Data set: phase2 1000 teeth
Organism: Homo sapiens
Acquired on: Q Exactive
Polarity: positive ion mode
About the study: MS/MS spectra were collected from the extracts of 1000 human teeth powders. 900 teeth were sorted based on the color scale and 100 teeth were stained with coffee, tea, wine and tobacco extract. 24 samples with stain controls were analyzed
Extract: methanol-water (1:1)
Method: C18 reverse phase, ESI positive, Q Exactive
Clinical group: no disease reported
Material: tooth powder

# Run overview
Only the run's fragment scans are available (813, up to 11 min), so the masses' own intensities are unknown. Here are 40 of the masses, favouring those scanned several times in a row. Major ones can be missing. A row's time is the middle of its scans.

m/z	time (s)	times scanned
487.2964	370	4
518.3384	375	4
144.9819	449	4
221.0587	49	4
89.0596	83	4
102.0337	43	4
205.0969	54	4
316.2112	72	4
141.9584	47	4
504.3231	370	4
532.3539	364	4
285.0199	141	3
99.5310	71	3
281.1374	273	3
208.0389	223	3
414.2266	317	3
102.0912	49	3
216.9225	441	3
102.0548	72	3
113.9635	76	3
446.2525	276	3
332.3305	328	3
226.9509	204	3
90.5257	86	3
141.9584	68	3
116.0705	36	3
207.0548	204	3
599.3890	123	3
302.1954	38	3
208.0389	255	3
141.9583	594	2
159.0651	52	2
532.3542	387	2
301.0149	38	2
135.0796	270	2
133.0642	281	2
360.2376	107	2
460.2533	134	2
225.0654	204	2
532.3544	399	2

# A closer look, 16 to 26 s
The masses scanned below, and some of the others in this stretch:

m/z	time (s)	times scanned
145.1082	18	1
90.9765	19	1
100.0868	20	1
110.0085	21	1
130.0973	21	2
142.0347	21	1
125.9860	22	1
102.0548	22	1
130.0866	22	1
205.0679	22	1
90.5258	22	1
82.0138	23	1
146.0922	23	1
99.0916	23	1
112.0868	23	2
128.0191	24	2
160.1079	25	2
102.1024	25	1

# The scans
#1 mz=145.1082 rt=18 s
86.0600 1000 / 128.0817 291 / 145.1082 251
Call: [M+H]+ of C5H12N4O, probably 4-guanidinobutanamide, NC(=O)CCCN=C(N)N. Class: Carboxylic acids and derivatives.
Peak formulas, by exact mass:
- 145.1082 = C5H13N4O+ (precursor)
- 128.0817 = C5H10N3O+
- 86.0600 = C4H8NO+
Candidates for C5H12N4O [M+H]+, with the chance of each:
- 0.86 4-guanidinobutanamide, NC(=O)CCCN=C(N)N
- 0.04 4-(hydrazinylmethylideneamino)butanamide, NN=CNCCCC(N)=O
- 0.10 something else

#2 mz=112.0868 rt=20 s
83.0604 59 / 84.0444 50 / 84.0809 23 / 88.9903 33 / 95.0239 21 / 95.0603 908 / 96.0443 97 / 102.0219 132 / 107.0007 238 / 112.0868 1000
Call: [M+H]+ of C5H9N3, probably Histamine, NCCc1c[nH]cn1.
Peak formulas, by exact mass:
- 112.0868 = C5H10N3+ (precursor)
- 95.0603 = C5H7N2+
- 83.0604 = C4H7N2+
Candidates for C5H9N3 [M+H]+, with the chance of each:
- 0.81 Histamine, NCCc1c[nH]cn1
- 0.19 something else

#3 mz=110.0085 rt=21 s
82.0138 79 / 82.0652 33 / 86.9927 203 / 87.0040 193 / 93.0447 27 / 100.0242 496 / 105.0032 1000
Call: Reads as magnesium adduct ion (MgC3H4NO2+).

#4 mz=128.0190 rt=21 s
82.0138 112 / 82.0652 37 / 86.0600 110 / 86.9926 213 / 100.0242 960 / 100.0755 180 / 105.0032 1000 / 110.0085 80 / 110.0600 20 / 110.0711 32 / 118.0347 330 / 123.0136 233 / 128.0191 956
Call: Reads as magnesium adduct ion (MgC3H6NO3+).

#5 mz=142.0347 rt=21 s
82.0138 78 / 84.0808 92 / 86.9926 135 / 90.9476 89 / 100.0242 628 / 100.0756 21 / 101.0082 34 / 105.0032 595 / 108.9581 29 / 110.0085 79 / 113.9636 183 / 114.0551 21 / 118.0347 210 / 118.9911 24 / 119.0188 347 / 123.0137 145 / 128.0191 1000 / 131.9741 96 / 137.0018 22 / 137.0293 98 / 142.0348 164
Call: Reads as magnesium adduct ion (MgC4H8NO3+).

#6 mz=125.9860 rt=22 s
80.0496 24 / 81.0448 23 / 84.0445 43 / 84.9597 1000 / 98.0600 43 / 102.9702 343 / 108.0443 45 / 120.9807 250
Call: Reads as calcium adduct ion (CaC3H4NO2+).

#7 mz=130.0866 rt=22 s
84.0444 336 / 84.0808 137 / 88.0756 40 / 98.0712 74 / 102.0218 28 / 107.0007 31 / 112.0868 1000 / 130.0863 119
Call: Ion C6H12NO2+, likely [M+H]+ of C6H11NO2; structure open.

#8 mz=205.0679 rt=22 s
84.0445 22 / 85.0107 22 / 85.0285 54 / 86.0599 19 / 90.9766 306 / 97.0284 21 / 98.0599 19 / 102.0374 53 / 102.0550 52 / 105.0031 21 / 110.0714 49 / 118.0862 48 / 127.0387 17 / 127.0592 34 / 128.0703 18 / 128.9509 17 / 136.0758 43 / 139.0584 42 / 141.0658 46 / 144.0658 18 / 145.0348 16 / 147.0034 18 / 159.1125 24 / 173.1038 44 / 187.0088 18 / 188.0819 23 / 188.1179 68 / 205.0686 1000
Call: Tentative composition C6H14NaO6+. This spectrum alone may not be enough to confirm it.

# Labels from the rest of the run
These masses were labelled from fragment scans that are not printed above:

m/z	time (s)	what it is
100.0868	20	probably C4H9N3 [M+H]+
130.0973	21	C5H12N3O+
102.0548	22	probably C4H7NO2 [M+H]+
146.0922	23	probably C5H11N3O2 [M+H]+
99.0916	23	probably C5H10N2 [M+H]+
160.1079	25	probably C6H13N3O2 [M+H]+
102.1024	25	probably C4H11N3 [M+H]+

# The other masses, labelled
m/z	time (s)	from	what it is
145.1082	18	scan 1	likely 4-guanidinobutanamide, C5H12N4O [M+H]+
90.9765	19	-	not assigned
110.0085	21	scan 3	probably a magnesium adduct ion
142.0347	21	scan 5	probably a magnesium adduct ion
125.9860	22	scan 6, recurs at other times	probably a calcium adduct ion (perhaps background, or a peak's tail)
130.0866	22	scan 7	probably C6H11NO2 [M+H]+
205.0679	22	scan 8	tentatively C6H14NaO6+
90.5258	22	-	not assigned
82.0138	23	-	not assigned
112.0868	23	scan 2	likely Histamine, C5H9N3 [M+H]+
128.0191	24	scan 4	probably a magnesium adduct ion